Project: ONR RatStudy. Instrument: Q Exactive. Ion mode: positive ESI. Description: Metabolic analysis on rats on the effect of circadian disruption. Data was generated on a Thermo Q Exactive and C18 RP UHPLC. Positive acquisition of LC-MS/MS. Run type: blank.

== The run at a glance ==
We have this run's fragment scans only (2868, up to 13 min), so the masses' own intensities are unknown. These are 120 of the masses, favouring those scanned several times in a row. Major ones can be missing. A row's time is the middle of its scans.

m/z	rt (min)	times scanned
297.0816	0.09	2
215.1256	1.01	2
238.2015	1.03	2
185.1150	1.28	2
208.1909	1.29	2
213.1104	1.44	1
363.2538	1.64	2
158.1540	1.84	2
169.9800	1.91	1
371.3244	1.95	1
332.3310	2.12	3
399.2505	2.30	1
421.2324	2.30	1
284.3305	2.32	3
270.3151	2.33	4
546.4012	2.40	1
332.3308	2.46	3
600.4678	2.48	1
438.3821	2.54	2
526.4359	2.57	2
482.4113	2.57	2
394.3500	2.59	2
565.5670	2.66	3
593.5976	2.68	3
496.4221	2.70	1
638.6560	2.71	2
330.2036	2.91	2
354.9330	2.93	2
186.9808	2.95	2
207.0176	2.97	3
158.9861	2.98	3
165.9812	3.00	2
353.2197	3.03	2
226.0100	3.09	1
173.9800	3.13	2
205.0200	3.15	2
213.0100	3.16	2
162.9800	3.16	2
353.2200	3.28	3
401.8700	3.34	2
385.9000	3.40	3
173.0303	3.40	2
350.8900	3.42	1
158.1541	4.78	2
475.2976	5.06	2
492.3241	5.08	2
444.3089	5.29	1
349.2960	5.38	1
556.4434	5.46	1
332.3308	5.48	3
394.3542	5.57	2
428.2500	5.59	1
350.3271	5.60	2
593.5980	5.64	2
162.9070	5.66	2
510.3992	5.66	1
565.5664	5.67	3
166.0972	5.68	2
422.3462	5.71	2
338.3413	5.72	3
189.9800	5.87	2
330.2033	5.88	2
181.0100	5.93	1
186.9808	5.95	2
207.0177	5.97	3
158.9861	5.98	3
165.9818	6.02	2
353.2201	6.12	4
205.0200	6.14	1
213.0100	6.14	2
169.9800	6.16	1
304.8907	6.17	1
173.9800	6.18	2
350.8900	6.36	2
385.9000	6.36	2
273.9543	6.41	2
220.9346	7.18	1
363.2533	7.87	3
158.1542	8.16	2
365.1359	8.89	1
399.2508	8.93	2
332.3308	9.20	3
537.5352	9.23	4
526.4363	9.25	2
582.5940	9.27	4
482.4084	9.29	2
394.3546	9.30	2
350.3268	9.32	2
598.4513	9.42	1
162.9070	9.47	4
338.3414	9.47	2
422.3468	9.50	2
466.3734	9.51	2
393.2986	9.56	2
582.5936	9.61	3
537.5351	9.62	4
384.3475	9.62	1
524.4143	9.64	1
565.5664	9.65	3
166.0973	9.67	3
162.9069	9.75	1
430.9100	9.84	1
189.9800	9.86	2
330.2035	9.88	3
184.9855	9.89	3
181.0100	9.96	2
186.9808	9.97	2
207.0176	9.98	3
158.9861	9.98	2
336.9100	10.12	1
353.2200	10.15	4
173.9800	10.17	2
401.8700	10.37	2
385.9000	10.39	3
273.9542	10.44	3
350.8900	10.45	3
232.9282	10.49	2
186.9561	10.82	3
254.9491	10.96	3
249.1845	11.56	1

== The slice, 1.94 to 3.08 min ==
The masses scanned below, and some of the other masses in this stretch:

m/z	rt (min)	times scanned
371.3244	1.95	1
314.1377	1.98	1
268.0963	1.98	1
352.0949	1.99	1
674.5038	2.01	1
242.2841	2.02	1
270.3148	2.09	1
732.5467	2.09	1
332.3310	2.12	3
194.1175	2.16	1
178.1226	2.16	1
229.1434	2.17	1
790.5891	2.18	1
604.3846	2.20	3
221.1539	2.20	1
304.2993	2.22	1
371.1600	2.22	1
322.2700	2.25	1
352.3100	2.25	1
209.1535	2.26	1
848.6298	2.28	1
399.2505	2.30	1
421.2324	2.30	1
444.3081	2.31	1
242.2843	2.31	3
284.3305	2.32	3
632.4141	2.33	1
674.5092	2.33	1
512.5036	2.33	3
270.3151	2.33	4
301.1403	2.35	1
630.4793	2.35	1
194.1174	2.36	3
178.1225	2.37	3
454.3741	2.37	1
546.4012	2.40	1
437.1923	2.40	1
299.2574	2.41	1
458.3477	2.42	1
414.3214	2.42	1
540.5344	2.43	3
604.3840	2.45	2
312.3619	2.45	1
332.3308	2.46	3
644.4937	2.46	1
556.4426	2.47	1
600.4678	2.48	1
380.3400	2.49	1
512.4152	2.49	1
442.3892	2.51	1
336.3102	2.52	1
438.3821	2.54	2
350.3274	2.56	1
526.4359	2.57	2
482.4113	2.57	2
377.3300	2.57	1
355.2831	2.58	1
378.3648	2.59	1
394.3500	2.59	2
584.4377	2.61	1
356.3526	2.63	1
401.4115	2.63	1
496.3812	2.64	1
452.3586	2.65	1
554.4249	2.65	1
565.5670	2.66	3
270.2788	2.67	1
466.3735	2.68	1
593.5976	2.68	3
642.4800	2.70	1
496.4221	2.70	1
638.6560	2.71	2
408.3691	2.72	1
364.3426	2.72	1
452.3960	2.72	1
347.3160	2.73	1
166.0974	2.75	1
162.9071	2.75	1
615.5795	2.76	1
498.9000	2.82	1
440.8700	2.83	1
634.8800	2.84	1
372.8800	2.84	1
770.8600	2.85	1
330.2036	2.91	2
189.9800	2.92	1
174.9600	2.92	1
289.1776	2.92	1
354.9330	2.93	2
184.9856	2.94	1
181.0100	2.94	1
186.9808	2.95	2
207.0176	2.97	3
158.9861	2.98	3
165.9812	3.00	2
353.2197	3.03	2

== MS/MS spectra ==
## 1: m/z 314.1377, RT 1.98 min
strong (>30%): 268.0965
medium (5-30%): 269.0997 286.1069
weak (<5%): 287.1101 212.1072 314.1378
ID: Mass differences fit C2H4 to 286.1069, C2H6O to 268.0965. Assigned ions: 286.1069 C16H16NO4+, 268.0965 C16H14NO3+. [M+H]+ of C18H19NO4, probably Coumarin 314, CCOC(=O)c1cc2cc3c4c(c2oc1=O)CCCN4CCC3. Confidence 0.72. Likely class: Coumarins and derivatives.
Candidates for C18H19NO4 [M+H]+, with the chance of each:
  Coumarin 314, CCOC(=O)c1cc2cc3c4c(c2oc1=O)CCCN4CCC3: 72%
  other: 28%

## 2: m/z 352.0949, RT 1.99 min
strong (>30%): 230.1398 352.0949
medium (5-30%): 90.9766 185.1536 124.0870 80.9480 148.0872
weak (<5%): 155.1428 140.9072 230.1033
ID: Comes out with scan 1, and together they fit one molecule, C18H19NO4, as [M+H]+ there and [M+K]+ here. That would make the ion C18H19KNO4+.

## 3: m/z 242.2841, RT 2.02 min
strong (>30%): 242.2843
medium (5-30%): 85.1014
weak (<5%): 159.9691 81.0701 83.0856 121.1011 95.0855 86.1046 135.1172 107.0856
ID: Assigned ions: 85.1014 C6H13+, 83.0856 C6H11+. Ion formula C16H36N+; adduct and structure open. Confidence 1.00.
Candidates for C16H35N [M+H]+, with the chance of each:
  Hexadecylamine, CCCCCCCCCCCCCCCCN: 21%
  other: 79%

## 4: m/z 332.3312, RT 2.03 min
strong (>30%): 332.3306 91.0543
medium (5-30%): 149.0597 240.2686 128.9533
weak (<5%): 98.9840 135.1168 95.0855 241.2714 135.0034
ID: Assigned ions: 240.2686 C16H34N+, 91.0543 C7H7+. Ion formula C23H42N+; adduct and structure open. Confidence 1.00. Likely class: Benzene and substituted derivatives.

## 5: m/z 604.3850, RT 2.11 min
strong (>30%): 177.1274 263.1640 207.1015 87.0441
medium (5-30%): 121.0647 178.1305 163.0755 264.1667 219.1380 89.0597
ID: Assigned ions: 263.1640 C16H23O3+, 207.1015 C12H15O3+, 177.1274 C12H17O+, 87.0441 C4H7O2+. [M+NH4]+ of C34H50O8: Cc1cc(CCC(=O)OCCOCCOCCOC(=O)CCc2cc(C)c(O)c(C(C)(C)C)c2)cc(C(C)(C)C)c1O, or an isomer much like it. Confidence 0.94. Likely class: Benzene and substituted derivatives.
Candidates for C34H50O8 [M+NH4]+, with the chance of each:
  Cc1cc(CCC(=O)OCCOCCOCCOC(=O)CCc2cc(C)c(O)c(C(C)(C)C)c2)cc(C(C)(C)C)c1O: 43%
  other: 57%

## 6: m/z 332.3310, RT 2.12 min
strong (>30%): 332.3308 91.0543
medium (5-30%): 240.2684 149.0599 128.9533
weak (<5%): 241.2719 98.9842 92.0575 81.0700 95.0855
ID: Assigned product ions: 240.2684 C16H34N+, 95.0855 C7H11+, 91.0543 C7H7+, 81.0700 C6H9+. Ion formula C23H42N+; adduct and structure open. Confidence 1.00.

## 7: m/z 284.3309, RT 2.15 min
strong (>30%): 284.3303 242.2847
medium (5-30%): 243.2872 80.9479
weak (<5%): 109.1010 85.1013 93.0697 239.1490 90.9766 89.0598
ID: Assigned ions: 242.2847 C16H36N+, 85.1013 C6H13+. Ion formula C19H42N+; adduct and structure open. Confidence 1.00.

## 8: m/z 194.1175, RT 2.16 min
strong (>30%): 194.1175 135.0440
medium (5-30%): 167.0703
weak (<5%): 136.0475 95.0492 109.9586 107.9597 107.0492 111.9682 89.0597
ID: Assigned product ions: 135.0440 C8H7O2+, 107.0492 C7H7O+, 95.0492 C6H7O+. Ion formula C11H16NO2+; adduct and structure open. Confidence 1.00.
Candidates for C11H16NO2 [M]+, with the chance of each:
  (4-carboxyphenyl)methyl-trimethylazanium, C[N+](C)(C)Cc1ccc(C(=O)O)cc1: 9%
  C[N+](C)(C)CC(=O)c1ccc(O)cc1 (in silico): 5%
  other: 86%

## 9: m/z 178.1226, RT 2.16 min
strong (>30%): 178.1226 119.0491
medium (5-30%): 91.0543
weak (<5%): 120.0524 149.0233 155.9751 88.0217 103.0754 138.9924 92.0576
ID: Fragment formulas: 119.0491 C8H7O+, 91.0543 C7H7+. Ion formula C11H16NO+; adduct and structure open. Confidence 1.00.

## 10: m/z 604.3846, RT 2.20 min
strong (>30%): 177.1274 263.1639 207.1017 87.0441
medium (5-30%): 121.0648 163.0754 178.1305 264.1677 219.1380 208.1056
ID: Assigned ions: 263.1639 C16H23O3+, 177.1274 C12H17O+. [M+NH4]+ of C34H50O8: Cc1cc(CCC(=O)OCCOCCOCCOC(=O)CCc2cc(C)c(O)c(C(C)(C)C)c2)cc(C(C)(C)C)c1O, or an isomer much like it. Confidence 0.94. Likely class: Benzene and substituted derivatives.
Candidates for C34H50O8 [M+NH4]+, with the chance of each:
  Cc1cc(CCC(=O)OCCOCCOCCOC(=O)CCc2cc(C)c(O)c(C(C)(C)C)c2)cc(C(C)(C)C)c1O: 43%
  other: 57%

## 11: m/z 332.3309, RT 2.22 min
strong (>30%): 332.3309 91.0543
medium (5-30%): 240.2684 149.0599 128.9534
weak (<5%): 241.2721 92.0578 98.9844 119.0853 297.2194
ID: Assigned ions: 240.2684 C16H34N+, 91.0543 C7H7+. Ion formula C23H42N+; adduct and structure open. Confidence 1.00. Likely class: Benzene and substituted derivatives.

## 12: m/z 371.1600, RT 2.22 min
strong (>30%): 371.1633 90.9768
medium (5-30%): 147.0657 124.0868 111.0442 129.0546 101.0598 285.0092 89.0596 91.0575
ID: By mass alone: 89.0596 C4H9O2+.

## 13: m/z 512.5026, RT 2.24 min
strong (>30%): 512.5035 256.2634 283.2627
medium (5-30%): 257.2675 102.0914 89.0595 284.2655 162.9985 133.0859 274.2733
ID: Assigned product ions: 283.2627 C18H35O2+, 274.2733 C16H36NO2+, 256.2634 C16H34NO+, 102.0914 C5H12NO+. Ion formula C32H66NO3+; adduct and structure open. Confidence 0.94. Likely class: Fatty Acyls.

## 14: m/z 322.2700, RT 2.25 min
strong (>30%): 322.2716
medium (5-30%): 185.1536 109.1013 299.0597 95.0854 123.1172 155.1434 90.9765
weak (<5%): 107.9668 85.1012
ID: By mass alone: 109.1013 C8H13+, 95.0854 C7H11+, 85.1012 C6H13+.

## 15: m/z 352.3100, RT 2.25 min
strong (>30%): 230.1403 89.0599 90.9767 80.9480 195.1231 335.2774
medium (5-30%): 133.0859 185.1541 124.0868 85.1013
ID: By mass alone: 89.0599 C4H9O2+, 85.1013 C6H13+.

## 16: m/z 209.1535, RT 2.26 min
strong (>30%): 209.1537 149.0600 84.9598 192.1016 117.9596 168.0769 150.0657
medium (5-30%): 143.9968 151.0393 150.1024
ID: Tentative composition C13H21O2+. This spectrum alone may not be enough to confirm it. Some main peaks are unassigned, so the spectrum may be mixed.

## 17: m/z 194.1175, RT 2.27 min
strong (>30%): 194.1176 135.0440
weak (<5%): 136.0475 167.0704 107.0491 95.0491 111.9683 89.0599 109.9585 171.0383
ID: Assigned product ions: 135.0440 C8H7O2+, 107.0491 C7H7O+, 95.0491 C6H7O+. Ion formula C11H16NO2+; adduct and structure open. Confidence 1.00.
Candidates for C11H16NO2 [M]+, with the chance of each:
  (4-carboxyphenyl)methyl-trimethylazanium, C[N+](C)(C)Cc1ccc(C(=O)O)cc1: 9%
  C[N+](C)(C)CC(=O)c1ccc(O)cc1 (in silico): 5%
  other: 86%

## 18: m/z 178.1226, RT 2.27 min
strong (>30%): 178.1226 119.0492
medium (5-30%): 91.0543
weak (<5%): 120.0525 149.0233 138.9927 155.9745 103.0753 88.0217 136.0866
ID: Assigned ions: 119.0492 C8H7O+, 91.0543 C7H7+. Ion formula C11H16NO+; adduct and structure open. Confidence 1.00.

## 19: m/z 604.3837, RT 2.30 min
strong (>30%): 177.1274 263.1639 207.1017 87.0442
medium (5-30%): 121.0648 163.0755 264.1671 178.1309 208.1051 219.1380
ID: Assigned product ions: 263.1639 C16H23O3+, 177.1274 C12H17O+. [M+NH4]+ of C34H50O8: Cc1cc(CCC(=O)OCCOCCOCCOC(=O)CCc2cc(C)c(O)c(C(C)(C)C)c2)cc(C(C)(C)C)c1O, or an isomer much like it. Confidence 0.94. Likely class: Benzene and substituted derivatives.
Candidates for C34H50O8 [M+NH4]+, with the chance of each:
  Cc1cc(CCC(=O)OCCOCCOCCOC(=O)CCc2cc(C)c(O)c(C(C)(C)C)c2)cc(C(C)(C)C)c1O: 43%
  other: 57%

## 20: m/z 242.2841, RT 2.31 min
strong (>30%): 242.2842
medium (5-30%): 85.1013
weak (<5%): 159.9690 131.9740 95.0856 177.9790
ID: Ion formula C16H36N+; adduct and structure open. Confidence 1.00.

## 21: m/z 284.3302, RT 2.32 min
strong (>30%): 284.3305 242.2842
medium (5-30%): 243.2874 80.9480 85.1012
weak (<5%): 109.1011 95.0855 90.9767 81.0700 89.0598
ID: Assigned ions: 242.2842 C16H36N+, 85.1012 C6H13+. Ion formula C19H42N+; adduct and structure open. Confidence 1.00. Likely class: Organonitrogen compounds.

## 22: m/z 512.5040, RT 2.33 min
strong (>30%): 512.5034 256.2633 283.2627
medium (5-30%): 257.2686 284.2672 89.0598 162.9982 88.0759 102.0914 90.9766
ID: Assigned product ions: 283.2627 C18H35O2+, 256.2633 C16H34NO+, 102.0914 C5H12NO+, 88.0759 C4H10NO+. Ion formula C32H66NO3+; adduct and structure open. Confidence 0.99.

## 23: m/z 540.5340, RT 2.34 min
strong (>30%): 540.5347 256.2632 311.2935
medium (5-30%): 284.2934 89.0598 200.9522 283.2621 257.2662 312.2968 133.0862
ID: Peaks explained: 311.2935 C20H39O2+, 284.2934 C18H38NO+, 283.2621 C18H35O2+, 256.2632 C16H34NO+. Ion formula C34H70NO3+; adduct and structure open. Confidence 0.99.

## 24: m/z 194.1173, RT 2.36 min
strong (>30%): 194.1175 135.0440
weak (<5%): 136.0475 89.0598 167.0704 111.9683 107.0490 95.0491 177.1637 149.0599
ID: Assigned product ions: 135.0440 C8H7O2+, 107.0490 C7H7O+, 95.0491 C6H7O+. Ion formula C11H16NO2+; adduct and structure open. Confidence 1.00.
Candidates for C11H16NO2 [M]+, with the chance of each:
  (4-carboxyphenyl)methyl-trimethylazanium, C[N+](C)(C)Cc1ccc(C(=O)O)cc1: 9%
  C[N+](C)(C)CC(=O)c1ccc(O)cc1 (in silico): 5%
  other: 86%

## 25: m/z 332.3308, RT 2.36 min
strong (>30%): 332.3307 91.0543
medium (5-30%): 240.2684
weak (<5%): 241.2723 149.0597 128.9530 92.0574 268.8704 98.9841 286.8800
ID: Fragment formulas: 240.2684 C16H34N+, 91.0543 C7H7+. Ion formula C23H42N+; adduct and structure open. Confidence 1.00. Likely class: Benzene and substituted derivatives.

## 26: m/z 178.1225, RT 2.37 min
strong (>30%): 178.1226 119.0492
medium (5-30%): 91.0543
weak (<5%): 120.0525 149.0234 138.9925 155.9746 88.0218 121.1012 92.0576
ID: Assigned product ions: 119.0492 C8H7O+, 91.0543 C7H7+. Ion formula C11H16NO+; adduct and structure open. Confidence 1.00.

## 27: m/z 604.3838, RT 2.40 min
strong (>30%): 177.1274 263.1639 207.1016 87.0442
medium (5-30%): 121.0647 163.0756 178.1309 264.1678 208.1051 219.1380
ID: Fragments: 263.1639 C16H23O3+, 207.1016 C12H15O3+, 177.1274 C12H17O+. [M+NH4]+ of C34H50O8: Cc1cc(CCC(=O)OCCOCCOCCOC(=O)CCc2cc(C)c(O)c(C(C)(C)C)c2)cc(C(C)(C)C)c1O, or an isomer much like it. Confidence 0.94.
Candidates for C34H50O8 [M+NH4]+, with the chance of each:
  Cc1cc(CCC(=O)OCCOCCOCCOC(=O)CCc2cc(C)c(O)c(C(C)(C)C)c2)cc(C(C)(C)C)c1O: 43%
  other: 57%

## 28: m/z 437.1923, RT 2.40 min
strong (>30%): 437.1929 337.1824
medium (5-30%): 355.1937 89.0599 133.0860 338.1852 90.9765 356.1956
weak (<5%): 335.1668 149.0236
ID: By mass alone: 89.0599 C4H9O2+.

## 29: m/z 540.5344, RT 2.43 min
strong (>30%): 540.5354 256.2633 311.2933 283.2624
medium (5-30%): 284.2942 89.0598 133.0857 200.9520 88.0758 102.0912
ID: Assigned product ions: 311.2933 C20H39O2+, 256.2633 C16H34NO+. Ion formula C34H70NO3+; adduct and structure open. Confidence 0.99.

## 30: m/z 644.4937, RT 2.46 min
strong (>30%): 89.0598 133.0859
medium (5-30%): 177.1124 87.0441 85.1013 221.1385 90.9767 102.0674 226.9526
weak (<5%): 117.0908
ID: Fragments: 221.1385 C10H21O5+, 177.1124 C8H17O4+, 133.0859 C6H13O3+, 89.0598 C4H9O2+, 87.0441 C4H7O2+, 85.1013 C6H13+. Tentatively CCCCCCCCCCCCOCCOCCOCCOCCOCCOCCOCCOCCOCCOCCO or a related isomer (C32H66O11, [M+NH4]+). Confidence 0.64.

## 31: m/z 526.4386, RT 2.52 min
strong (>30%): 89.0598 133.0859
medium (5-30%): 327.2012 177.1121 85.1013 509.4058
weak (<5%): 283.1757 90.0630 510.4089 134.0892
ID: By mass alone: 89.0598 C4H9O2+, 85.1013 C6H13+.

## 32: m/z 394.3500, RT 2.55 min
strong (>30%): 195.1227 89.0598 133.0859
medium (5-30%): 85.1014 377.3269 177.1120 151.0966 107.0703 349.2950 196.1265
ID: Tentatively 2-[2-[2-(2-tridecoxyethoxy)ethoxy]ethoxy]ethanol, CCCCCCCCCCCCCOCCOCCOCCOCCO or a related isomer (C21H44O5, [M+NH4]+). Confidence 0.54. Likely class: Organooxygen compounds. A better scan would help confirm this.

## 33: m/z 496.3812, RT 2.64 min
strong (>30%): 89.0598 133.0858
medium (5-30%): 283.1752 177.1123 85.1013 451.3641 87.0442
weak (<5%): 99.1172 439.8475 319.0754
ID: Tentative composition C25H54NO8+. A better scan would help confirm this. Confidence 0.67.
Candidates for C25H50O8 [M+NH4]+, with the chance of each:
  CCCCCCCCCCCCOCCOCCOCCOCCOCCOCCOC=O (in silico): 10%
  other: 90%

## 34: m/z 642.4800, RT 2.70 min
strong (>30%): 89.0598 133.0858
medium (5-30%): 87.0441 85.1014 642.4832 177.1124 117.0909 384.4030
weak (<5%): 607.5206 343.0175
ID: Assigned ions: 133.0858 C6H13O3+, 89.0598 C4H9O2+, 87.0441 C4H7O2+. C32H68NO11+; most likely C32H64O11 as [M+NH4]+. No structure assigned. Confidence 0.82.
Candidates, with the chance of each:
  CCCCCCCCCCCCOCCOCCOCCOCCOCCOCCOCCOCCOCCC(=O)OC as [M+NH4]+: 14%
  CCCCCCCCCCCCOCCOCCOCCOCCOCCOCCOCCOCCOCCOC(C)=O as [M+NH4]+: 14%
  CCCCCCCCCCOCCOCCOCCOCCOCCOCCOCCOCCOCCOCCOCCN as [M+H]+: 6%
  CCCCCCCCCCCCCC(=O)OCCOCCOCCOCCOCCOCCOCCOCCOCCO as [M+NH4]+: 4%
  other: 62%

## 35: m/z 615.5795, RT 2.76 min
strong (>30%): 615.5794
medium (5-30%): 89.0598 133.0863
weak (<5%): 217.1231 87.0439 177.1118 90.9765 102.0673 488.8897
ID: [M+Na]+ of C38H76N2O2; probably CCCCCCCCCCCCCCCCCC(=O)NCCNC(=O)CCCCCCCCCCCCCCCCC or a near isomer. Confidence 0.71. Likely class: Fatty Acyls. Another ion of the same compound would help confirm this.

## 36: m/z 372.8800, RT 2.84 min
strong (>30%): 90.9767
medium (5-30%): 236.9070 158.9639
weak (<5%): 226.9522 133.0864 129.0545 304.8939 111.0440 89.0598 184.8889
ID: Likely inorganic or metal-containing ion. Confidence 0.80.

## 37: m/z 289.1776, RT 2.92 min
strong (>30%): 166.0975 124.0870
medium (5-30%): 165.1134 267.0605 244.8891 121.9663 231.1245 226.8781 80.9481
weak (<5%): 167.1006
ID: Unassigned.

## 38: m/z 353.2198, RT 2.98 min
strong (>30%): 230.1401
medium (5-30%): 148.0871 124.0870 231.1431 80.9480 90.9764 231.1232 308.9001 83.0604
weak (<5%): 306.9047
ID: Reads as magnesium adduct ion (MgC13H35N3O4S+). Confidence 0.71.

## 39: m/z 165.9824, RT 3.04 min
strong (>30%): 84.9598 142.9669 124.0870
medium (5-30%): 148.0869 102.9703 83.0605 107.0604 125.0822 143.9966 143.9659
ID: Likely inorganic or metal-containing ion. Confidence 0.80.

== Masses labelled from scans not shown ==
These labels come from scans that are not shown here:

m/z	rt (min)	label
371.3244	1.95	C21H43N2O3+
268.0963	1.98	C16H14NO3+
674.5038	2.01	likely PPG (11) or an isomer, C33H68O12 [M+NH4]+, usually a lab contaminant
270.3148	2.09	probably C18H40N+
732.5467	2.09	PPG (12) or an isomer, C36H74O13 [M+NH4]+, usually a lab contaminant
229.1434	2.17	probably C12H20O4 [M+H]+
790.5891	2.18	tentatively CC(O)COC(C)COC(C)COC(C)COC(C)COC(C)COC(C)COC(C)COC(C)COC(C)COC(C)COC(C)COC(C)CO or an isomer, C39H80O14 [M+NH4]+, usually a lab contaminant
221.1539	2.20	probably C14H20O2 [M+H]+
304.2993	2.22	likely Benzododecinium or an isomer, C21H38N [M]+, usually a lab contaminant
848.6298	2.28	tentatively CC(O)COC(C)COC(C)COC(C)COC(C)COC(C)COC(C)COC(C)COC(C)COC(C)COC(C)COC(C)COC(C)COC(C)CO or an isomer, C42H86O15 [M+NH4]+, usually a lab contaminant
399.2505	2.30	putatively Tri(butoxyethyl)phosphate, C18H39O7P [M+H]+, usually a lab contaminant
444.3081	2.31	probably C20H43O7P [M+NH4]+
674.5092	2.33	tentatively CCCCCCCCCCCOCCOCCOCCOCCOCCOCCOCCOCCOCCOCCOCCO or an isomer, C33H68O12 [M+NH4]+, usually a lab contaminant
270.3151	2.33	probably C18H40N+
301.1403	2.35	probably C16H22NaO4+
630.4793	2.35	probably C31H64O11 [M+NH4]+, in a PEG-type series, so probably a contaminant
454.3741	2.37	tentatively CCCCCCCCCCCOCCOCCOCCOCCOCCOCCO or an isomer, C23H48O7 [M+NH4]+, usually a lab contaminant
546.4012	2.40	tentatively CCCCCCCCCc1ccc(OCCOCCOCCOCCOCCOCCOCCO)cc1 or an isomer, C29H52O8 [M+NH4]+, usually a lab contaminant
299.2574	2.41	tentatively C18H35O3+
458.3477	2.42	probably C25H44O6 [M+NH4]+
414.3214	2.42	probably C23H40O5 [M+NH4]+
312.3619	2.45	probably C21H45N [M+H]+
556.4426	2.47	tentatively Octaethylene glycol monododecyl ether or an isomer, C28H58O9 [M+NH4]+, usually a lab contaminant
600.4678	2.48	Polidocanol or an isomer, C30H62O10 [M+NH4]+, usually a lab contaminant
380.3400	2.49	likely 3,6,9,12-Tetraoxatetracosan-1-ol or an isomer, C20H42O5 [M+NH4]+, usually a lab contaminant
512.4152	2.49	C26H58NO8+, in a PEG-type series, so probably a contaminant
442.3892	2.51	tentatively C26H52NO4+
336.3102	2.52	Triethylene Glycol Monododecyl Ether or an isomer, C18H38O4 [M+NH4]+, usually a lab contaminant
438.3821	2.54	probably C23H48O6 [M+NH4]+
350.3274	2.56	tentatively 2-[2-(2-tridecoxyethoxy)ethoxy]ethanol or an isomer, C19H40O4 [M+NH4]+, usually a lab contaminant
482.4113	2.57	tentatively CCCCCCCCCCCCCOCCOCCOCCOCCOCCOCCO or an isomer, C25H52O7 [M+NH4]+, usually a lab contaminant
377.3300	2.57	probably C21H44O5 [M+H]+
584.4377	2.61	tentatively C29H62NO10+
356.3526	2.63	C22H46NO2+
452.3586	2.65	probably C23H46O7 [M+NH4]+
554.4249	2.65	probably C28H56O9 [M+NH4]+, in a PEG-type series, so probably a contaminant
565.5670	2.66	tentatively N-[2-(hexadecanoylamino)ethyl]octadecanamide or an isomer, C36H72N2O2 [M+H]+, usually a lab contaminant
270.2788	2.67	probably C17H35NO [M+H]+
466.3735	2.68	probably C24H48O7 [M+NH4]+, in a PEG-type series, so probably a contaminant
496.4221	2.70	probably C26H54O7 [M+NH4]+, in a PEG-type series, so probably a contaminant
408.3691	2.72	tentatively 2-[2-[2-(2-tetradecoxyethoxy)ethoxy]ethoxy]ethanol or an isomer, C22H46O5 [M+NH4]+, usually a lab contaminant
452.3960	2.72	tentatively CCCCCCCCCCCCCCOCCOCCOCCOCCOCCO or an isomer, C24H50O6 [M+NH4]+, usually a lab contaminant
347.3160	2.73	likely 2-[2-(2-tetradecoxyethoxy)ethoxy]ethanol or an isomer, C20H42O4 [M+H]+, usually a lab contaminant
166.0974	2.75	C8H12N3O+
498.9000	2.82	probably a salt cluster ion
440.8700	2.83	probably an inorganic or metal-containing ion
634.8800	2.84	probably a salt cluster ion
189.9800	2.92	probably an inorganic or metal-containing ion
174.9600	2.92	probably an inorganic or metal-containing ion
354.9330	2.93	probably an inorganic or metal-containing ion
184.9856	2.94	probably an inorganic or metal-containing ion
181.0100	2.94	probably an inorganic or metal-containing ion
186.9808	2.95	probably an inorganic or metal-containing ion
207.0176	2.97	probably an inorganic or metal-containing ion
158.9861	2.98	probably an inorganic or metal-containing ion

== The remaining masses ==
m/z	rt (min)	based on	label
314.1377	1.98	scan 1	likely Coumarin 314, C18H19NO4 [M+H]+, usually a lab contaminant
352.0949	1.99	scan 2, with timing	probably [M+K]+ of the molecule that gives 314.1377 (likely Coumarin 314), usually a lab contaminant
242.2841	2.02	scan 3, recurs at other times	C16H36N+ (perhaps background, or a peak's tail)
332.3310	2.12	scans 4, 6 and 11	C23H42N+
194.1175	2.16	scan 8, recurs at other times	C11H16NO2+ (perhaps background, or a peak's tail)
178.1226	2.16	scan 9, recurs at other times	C11H16NO+ (perhaps background, or a peak's tail)
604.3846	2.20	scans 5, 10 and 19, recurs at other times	Cc1cc(CCC(=O)OCCOCCOCCOC(=O)CCc2cc(C)c(O)c(C(C)(C)C)c2)cc(C(C)(C)C)c1O or an isomer, C34H50O8 [M+NH4]+, usually a lab contaminant (perhaps background, or a peak's tail)
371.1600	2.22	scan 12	no label
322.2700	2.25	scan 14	no label
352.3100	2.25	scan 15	no label
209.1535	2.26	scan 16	tentatively C13H21O2+ (the spectrum may be mixed)
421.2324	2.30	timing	probably [M+Na]+ of the molecule that gives 399.2505 (putatively Tri(butoxyethyl)phosphate), usually a lab contaminant
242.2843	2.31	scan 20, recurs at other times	C16H36N+ (perhaps background, or a peak's tail)
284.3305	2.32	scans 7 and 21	C19H42N+
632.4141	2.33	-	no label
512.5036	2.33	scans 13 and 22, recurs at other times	C32H66NO3+ (perhaps background, or a peak's tail)
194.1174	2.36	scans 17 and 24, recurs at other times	C11H16NO2+ (perhaps background, or a peak's tail)
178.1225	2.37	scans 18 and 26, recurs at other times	C11H16NO+ (perhaps background, or a peak's tail)
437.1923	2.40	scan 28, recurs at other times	no label (perhaps background, or a peak's tail)
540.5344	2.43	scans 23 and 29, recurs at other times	C34H70NO3+ (perhaps background, or a peak's tail)
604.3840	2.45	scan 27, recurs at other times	Cc1cc(CCC(=O)OCCOCCOCCOC(=O)CCc2cc(C)c(O)c(C(C)(C)C)c2)cc(C(C)(C)C)c1O or an isomer, C34H50O8 [M+NH4]+, usually a lab contaminant (perhaps background, or a peak's tail)
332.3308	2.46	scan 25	C23H42N+
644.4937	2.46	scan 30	tentatively CCCCCCCCCCCCOCCOCCOCCOCCOCCOCCOCCOCCOCCOCCO or an isomer, C32H66O11 [M+NH4]+, usually a lab contaminant
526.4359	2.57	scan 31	no label
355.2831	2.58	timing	probably [M+Na]+ of the molecule that gives 350.3274 (tentatively 2-[2-(2-tridecoxyethoxy)ethoxy]ethanol or an isomer), usually a lab contaminant
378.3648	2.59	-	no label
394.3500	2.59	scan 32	tentatively 2-[2-[2-(2-tridecoxyethoxy)ethoxy]ethoxy]ethanol or an isomer, C21H44O5 [M+NH4]+, usually a lab contaminant
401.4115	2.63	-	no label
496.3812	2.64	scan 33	tentatively C25H54NO8+
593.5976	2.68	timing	probably [M+H]+ of the molecule that gives 615.5795 (C38H76N2O2), usually a lab contaminant
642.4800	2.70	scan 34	probably C32H64O11 [M+NH4]+
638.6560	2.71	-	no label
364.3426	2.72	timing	probably [M+NH4]+ of the molecule that gives 347.3160 (likely 2-[2-(2-tetradecoxyethoxy)ethoxy]ethanol or an isomer), usually a lab contaminant
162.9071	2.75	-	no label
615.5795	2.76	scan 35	likely CCCCCCCCCCCCCCCCCC(=O)NCCNC(=O)CCCCCCCCCCCCCCCCC or an isomer, C38H76N2O2 [M+Na]+, usually a lab contaminant
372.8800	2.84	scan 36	probably an inorganic or metal-containing ion
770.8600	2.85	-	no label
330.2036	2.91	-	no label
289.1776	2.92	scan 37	no label
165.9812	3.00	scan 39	probably an inorganic or metal-containing ion
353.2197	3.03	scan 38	probably a magnesium adduct ion

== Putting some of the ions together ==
- At 1.98 min, 2 masses probably come from one molecule, likely Coumarin 314 (C18H19NO4), usually a lab contaminant: 314.1377 [M+H]+ and 352.0949 [M+K]+.
- At 2.30 min, 2 masses probably come from one molecule, putatively Tri(butoxyethyl)phosphate (C18H39O7P), usually a lab contaminant: 399.2505 [M+H]+ and 421.2324 [M+Na]+.
- At 2.56 min, 2 masses probably come from one molecule, tentatively 2-[2-(2-tridecoxyethoxy)ethoxy]ethanol or an isomer (C19H40O4), usually a lab contaminant: 350.3274 [M+NH4]+ and 355.2831 [M+Na]+.
- At 2.73 min, 2 masses probably come from one molecule, likely 2-[2-(2-tetradecoxyethoxy)ethoxy]ethanol or an isomer (C20H42O4), usually a lab contaminant: 347.3160 [M+H]+ and 364.3426 [M+NH4]+.
- At 2.76 min, 2 masses probably come from one molecule, likely CCCCCCCCCCCCCCCCCC(=O)NCCNC(=O)CCCCCCCCCCCCCCCCC or an isomer (C38H76N2O2), usually a lab contaminant: 615.5795 [M+Na]+ and 593.5976 [M+H]+.